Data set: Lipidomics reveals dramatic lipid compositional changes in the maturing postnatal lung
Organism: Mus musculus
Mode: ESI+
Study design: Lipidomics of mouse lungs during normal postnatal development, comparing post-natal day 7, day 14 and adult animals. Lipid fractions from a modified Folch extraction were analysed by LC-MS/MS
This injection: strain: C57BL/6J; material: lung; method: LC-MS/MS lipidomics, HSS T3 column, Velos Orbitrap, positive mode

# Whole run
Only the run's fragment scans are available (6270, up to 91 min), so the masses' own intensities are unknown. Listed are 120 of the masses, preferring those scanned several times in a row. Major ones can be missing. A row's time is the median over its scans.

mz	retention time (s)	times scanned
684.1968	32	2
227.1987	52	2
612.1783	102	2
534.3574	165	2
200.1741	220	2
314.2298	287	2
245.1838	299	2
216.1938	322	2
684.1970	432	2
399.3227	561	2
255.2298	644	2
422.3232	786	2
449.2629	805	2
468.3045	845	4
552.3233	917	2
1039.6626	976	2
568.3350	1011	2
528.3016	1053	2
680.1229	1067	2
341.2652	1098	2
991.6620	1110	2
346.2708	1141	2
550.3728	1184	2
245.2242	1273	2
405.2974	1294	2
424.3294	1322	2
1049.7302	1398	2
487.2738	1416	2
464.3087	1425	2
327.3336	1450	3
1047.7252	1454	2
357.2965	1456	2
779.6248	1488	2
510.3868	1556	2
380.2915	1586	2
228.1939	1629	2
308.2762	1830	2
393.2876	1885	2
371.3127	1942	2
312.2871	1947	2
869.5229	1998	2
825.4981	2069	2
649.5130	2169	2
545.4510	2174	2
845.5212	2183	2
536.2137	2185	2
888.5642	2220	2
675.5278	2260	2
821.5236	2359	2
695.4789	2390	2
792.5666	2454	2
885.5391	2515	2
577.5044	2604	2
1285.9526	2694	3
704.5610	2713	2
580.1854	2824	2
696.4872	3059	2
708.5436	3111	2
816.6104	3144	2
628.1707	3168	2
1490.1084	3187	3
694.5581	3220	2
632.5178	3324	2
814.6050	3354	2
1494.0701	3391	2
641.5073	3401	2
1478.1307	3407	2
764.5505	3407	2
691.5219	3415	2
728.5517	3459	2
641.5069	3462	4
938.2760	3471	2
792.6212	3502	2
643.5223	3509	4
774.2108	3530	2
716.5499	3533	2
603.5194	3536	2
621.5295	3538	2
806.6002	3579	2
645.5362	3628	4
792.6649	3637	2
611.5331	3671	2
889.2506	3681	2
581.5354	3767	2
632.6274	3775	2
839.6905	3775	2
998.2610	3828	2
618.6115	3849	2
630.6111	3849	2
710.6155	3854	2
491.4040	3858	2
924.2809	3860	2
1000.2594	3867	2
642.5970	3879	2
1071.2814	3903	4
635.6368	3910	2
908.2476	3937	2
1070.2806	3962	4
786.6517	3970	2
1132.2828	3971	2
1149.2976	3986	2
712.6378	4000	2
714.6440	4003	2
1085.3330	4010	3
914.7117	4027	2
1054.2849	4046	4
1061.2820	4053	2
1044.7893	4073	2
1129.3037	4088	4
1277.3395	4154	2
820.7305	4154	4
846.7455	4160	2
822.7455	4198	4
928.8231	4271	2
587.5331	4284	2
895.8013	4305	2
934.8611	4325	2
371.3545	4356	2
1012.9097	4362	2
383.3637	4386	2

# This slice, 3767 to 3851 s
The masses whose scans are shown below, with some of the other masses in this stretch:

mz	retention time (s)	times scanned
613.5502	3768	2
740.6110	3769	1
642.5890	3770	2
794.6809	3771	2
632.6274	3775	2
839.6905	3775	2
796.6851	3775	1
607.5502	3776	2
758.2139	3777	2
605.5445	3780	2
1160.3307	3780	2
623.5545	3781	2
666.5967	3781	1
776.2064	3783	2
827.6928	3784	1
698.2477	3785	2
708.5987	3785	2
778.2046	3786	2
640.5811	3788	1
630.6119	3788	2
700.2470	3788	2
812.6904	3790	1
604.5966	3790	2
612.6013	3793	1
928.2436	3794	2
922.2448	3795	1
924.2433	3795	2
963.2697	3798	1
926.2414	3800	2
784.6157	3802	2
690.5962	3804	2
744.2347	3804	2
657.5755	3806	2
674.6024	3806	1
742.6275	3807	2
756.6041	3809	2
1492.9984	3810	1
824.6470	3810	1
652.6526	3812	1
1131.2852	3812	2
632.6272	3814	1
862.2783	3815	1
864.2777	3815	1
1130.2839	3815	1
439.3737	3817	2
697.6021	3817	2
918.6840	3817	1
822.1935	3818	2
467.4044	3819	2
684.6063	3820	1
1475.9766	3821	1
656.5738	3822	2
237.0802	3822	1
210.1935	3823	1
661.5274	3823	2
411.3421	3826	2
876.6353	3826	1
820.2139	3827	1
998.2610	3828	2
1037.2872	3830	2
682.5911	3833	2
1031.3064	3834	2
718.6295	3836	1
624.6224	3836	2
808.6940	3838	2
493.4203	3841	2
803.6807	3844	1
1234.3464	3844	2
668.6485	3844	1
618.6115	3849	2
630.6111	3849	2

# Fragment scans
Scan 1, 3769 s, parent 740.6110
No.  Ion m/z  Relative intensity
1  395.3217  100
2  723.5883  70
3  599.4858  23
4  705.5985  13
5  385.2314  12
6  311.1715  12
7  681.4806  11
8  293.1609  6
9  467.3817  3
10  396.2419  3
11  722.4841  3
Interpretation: Ion formula probably C47H82NO5+.

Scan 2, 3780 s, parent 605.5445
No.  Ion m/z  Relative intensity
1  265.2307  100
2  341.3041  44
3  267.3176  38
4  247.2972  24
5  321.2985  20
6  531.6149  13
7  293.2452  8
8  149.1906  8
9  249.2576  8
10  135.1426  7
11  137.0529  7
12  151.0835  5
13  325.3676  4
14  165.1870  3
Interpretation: Ion formula probably C39H73O4+.

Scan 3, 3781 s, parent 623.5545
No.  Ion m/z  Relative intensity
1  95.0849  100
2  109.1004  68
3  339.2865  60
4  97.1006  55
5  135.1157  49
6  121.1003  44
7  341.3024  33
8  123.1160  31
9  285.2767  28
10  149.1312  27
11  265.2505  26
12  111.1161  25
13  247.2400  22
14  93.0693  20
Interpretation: Ion formula probably C39H75O5+.
Peaks:
93.0693 C7H9+
95.0849 C7H11+
97.1006 C7H13+
109.1004 C8H13+
111.1161 C8H15+
121.1003 C9H13+
123.1160 C9H15+
135.1157 C10H15+
149.1312 C11H17+
247.2400 C18H31+
265.2505 C18H33O+
285.2767 C18H37O2+
339.2865 C21H39O3+
341.3024 C21H41O3+

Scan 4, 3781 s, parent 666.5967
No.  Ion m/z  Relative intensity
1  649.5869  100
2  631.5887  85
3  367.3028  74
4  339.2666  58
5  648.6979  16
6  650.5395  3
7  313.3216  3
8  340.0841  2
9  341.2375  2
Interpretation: Ion formula probably C41H80NO5+. A better scan would help confirm this. Some main peaks are unassigned, so the spectrum may be mixed.

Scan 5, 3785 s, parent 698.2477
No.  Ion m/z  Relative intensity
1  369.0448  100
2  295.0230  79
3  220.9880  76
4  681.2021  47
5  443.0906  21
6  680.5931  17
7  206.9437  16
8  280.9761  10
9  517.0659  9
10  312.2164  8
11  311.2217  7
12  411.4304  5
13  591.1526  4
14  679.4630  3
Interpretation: Reads as siloxane background ion. A better scan would help confirm this.

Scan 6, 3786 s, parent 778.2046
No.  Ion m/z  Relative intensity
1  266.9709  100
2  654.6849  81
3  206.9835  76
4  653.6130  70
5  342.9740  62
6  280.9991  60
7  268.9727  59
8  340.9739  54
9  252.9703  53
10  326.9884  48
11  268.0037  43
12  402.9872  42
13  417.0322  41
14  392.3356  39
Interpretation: Reads as siloxane background ion. A better scan would help confirm this.

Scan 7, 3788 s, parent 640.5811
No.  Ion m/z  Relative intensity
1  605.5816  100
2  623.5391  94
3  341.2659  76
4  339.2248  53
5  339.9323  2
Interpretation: Ion formula probably C39H78NO5+. A better scan would help confirm this. Some main peaks are unassigned, so the spectrum may be mixed.

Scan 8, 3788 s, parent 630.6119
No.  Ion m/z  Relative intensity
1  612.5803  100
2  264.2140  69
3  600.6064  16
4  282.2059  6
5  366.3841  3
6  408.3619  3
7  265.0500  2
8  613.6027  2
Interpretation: Tentatively the lipid Cer 42:2;O2 (C42H81NO3, [M+H-H2O]+). A better scan would help confirm this.
Peaks:
612.5803 C42H76O2+•

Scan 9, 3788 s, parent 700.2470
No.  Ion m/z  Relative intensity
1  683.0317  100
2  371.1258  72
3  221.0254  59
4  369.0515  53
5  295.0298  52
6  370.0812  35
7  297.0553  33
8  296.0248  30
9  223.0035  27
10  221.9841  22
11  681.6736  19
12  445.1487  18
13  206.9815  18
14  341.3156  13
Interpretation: Reads as siloxane background ion. A better scan would help confirm this.

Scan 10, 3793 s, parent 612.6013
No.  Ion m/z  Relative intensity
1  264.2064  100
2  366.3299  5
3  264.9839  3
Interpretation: Ion formula probably C42H78NO+. This ion alone may not settle the call. Some main peaks are unassigned, so the spectrum may be mixed.

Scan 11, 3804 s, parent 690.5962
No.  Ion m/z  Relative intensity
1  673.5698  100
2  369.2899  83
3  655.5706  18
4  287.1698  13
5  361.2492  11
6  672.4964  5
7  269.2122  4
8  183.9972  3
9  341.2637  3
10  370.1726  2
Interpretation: Ion formula probably C43H80NO5+.
Peaks:
361.2492 C26H33O+
673.5698 C43H77O5+ (NH3 lost)

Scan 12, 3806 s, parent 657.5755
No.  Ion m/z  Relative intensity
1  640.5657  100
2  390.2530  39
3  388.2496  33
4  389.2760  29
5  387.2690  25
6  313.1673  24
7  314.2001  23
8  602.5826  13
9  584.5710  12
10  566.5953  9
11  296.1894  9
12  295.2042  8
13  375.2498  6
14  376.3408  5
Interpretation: Ion formula probably C43H77O4+. A better scan would help confirm this. Some main peaks are unassigned, so the spectrum may be mixed.

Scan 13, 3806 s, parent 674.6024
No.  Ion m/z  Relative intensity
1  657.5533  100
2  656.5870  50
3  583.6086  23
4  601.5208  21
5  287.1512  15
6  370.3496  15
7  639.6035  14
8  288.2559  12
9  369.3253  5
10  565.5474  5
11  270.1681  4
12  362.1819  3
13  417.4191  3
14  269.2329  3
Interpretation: Ion formula probably C43H80NO4+. This ion alone may not settle the call.

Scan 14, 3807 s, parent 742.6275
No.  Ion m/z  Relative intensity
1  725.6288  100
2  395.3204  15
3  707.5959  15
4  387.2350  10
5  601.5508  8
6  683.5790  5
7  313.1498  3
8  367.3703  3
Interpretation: Ion formula probably C47H84NO5+.
Peaks:
601.5508 C40H73O3+
725.6288 C47H83NO4+•

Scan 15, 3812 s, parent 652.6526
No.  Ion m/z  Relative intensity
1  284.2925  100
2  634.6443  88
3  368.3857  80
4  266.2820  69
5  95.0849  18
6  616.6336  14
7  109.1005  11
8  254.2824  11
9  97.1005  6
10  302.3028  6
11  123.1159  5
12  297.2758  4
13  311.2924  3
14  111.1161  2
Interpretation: Likely the lipid Cer 42:0;O2 (C42H85NO3, [M+H]+).
Peaks:
95.0849 C7H11+
97.1005 C7H13+
109.1005 C8H13+
123.1159 C9H15+
254.2824 C17H36N+
266.2820 C18H36N+
284.2925 C18H38NO+
302.3028 C18H40NO2+
368.3857 C24H50NO+
616.6336 C42H82NO+ (2 H2O lost)
634.6443 C42H84NO2+ (H2O lost)

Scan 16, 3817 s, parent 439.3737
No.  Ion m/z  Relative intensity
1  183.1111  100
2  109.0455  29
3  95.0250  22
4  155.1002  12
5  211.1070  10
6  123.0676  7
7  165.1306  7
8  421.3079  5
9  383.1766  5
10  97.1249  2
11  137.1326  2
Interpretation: Ion formula probably C27H51O4+. A better scan would help confirm this. Some main peaks are unassigned, so the spectrum may be mixed.

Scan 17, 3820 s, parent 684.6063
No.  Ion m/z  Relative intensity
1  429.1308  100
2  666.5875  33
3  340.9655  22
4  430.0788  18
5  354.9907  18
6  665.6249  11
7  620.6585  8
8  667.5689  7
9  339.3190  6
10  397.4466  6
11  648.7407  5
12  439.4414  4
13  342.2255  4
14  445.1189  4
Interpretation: Ion formula probably C41H82NO6+. A better scan would help confirm this. Some main peaks are unassigned, so the spectrum may be mixed.

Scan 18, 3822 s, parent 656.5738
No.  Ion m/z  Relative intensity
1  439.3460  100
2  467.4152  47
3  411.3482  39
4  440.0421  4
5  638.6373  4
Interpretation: Composition C39H78NO6+; not identified further. A better scan would help confirm this. Some main peaks are unassigned, so the spectrum may be mixed.

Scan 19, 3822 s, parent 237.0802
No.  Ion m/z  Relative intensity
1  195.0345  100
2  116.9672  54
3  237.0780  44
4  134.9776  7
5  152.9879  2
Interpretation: Reads as inorganic or metal-containing ion.

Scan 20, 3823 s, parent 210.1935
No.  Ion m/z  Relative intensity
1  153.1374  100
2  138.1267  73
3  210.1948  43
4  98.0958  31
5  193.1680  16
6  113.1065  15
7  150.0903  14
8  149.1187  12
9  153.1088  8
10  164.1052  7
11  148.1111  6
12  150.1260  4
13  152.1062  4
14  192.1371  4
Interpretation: Ion C12H24N3+, likely [M+H]+ of C12H23N3; structure open.
Peaks:
98.0958 C6H12N+
113.1065 C6H13N2+ (C6H11N lost)
138.1267 C9H16N+ (C3H8N2 lost)
149.1187 C10H15N+•
150.1260 C10H16N+ (C2H8N2 lost)
153.1374 C9H17N2+ (C3H7N lost)
193.1680 C12H21N2+ (NH3 lost)
210.1948 C12H24N3+ (precursor)

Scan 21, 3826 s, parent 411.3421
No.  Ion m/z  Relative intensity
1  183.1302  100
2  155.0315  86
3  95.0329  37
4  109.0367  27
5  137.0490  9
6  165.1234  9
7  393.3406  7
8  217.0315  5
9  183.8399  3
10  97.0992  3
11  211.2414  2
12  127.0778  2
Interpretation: Composition C25H47O4+; not identified further. A better scan would help confirm this. Some main peaks are unassigned, so the spectrum may be mixed.

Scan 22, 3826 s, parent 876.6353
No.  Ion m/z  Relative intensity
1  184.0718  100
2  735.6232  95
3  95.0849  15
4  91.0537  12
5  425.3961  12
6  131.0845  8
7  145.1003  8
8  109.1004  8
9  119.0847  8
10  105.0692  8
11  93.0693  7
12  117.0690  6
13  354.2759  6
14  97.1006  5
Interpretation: Composition C51H91NO8P+; not identified further. Class: Glycerophospholipids.
Peaks:
91.0537 C7H7+
93.0693 C7H9+
95.0849 C7H11+
97.1006 C7H13+
105.0692 C8H9+
109.1004 C8H13+
117.0690 C9H9+
119.0847 C9H11+
131.0845 C10H11+
145.1003 C11H13+
184.0718 C5H15NO4P+
354.2759 C24H36NO+
425.3961 C27H53O3+
735.6232 C49H83O4+

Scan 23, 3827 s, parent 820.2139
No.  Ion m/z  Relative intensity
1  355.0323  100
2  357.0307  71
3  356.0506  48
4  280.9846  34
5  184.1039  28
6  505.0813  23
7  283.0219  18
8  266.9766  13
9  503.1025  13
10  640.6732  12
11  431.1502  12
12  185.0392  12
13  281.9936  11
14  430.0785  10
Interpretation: Reads as siloxane background ion. A better scan would help confirm this.

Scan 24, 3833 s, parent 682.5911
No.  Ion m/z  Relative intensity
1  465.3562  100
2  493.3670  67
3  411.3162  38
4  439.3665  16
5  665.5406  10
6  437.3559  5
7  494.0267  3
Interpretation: Composition C41H80NO6+; not identified further. A better scan would help confirm this. Some main peaks are unassigned, so the spectrum may be mixed.

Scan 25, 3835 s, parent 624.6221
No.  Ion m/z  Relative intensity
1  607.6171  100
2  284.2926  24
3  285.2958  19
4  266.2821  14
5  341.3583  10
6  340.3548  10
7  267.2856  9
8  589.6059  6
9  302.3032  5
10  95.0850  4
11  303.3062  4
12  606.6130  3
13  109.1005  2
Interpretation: Composition C40H82NO3+; not identified further. Some main peaks are unassigned, so the spectrum may be mixed.

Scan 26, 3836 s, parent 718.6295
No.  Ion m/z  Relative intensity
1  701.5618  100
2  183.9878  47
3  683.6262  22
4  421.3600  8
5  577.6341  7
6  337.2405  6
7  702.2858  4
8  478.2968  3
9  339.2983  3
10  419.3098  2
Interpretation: Ion formula probably C45H84NO5+. A better scan would help confirm this. Some main peaks are unassigned, so the spectrum may be mixed.

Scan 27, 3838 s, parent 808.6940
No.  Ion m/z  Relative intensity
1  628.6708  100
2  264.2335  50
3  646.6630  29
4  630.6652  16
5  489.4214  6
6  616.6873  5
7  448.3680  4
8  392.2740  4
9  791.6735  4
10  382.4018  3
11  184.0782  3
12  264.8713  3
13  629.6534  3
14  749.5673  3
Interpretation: Ion C49H94NO7+, likely [M+H-H2O]+ of C49H95NO8; structure open. A better scan would help confirm this.
Peaks:
628.6708 C44H86N+

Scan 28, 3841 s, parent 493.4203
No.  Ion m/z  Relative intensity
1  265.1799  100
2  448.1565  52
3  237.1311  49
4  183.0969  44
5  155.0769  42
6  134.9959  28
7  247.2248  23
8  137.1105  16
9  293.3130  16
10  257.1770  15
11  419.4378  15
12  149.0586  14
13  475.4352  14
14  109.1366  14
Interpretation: Composition C31H57O4+; not identified further. A better scan would help confirm this.

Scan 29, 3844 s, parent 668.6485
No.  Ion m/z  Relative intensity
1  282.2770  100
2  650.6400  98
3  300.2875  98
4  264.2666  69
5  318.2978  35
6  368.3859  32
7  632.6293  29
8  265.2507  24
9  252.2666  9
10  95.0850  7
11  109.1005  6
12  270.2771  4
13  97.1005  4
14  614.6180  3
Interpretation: Tentatively the lipid Cer 42:0;O3 (C42H85NO4, [M+H]+).
Peaks:
95.0850 C7H11+
109.1005 C8H13+
252.2666 C17H34N+
264.2666 C18H34N+
265.2507 C18H33O+
270.2771 C17H36NO+
282.2770 C18H36NO+
300.2875 C18H38NO2+
318.2978 C18H40NO3+
368.3859 C24H50NO+
632.6293 C42H82NO2+ (2 H2O lost)
650.6400 C42H84NO3+ (H2O lost)

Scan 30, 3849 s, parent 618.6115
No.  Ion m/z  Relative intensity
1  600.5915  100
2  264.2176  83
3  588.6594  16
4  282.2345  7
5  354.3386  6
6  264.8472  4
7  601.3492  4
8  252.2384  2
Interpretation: Composition C41H80NO2+; not identified further. A better scan would help confirm this. Some main peaks are unassigned, so the spectrum may be mixed.

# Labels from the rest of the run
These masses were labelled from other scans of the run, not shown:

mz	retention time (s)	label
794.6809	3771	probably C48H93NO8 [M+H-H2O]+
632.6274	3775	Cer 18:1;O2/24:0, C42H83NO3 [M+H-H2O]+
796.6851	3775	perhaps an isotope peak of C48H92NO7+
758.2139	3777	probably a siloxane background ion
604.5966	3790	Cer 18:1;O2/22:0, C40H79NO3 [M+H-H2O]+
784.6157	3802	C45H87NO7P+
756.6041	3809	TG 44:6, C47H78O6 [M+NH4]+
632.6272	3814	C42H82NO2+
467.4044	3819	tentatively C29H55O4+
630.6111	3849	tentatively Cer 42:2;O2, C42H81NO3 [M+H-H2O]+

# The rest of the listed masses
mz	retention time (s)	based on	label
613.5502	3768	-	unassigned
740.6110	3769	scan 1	tentatively C47H82NO5+
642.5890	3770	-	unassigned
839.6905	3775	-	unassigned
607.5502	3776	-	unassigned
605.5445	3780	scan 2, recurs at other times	tentatively C39H73O4+ (perhaps background, or a peak's tail)
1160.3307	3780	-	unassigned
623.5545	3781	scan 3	tentatively C39H75O5+
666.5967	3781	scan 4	tentatively C41H80NO5+ (the spectrum may be mixed)
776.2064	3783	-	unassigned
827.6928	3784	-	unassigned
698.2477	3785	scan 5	probably a siloxane background ion
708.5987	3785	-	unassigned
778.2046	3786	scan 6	probably a siloxane background ion
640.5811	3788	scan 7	tentatively C39H78NO5+ (the spectrum may be mixed)
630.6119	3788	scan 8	tentatively Cer 42:2;O2, C42H81NO3 [M+H-H2O]+
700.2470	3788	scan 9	probably a siloxane background ion
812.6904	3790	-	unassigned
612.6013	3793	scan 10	tentatively C42H78NO+ (the spectrum may be mixed)
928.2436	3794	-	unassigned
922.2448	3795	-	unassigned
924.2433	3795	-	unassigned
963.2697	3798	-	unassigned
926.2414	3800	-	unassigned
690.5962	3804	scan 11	tentatively C43H80NO5+
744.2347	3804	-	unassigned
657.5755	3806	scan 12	tentatively C43H77O4+ (the spectrum may be mixed)
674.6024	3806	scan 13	tentatively C43H80NO4+
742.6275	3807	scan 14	tentatively C47H84NO5+
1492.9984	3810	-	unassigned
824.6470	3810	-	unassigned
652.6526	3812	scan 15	likely Cer 42:0;O2, C42H85NO3 [M+H]+
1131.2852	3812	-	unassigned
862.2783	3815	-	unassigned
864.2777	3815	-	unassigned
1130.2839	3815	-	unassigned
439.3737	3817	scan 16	tentatively C27H51O4+ (the spectrum may be mixed)
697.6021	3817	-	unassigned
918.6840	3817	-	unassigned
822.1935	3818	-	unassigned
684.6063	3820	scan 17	tentatively C41H82NO6+ (the spectrum may be mixed)
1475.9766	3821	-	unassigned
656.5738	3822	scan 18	probably C39H78NO6+ (the spectrum may be mixed)
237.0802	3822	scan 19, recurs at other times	probably an inorganic or metal-containing ion (perhaps background, or a peak's tail)
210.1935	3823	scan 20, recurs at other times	probably C12H23N3 [M+H]+ (perhaps background, or a peak's tail)
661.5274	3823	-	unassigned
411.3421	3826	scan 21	probably C25H47O4+ (the spectrum may be mixed)
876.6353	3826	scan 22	C51H91NO8P+
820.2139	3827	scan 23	probably a siloxane background ion
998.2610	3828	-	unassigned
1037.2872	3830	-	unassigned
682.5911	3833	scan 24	probably C41H80NO6+ (the spectrum may be mixed)
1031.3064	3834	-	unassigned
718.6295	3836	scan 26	tentatively C45H84NO5+ (the spectrum may be mixed)
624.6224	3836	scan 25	probably C40H82NO3+ (the spectrum may be mixed)
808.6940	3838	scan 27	probably C49H95NO8 [M+H-H2O]+
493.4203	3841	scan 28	probably C31H57O4+
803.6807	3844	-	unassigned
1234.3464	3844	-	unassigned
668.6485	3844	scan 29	tentatively Cer 42:0;O3, C42H85NO4 [M+H]+
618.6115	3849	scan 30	probably C41H80NO2+ (the spectrum may be mixed)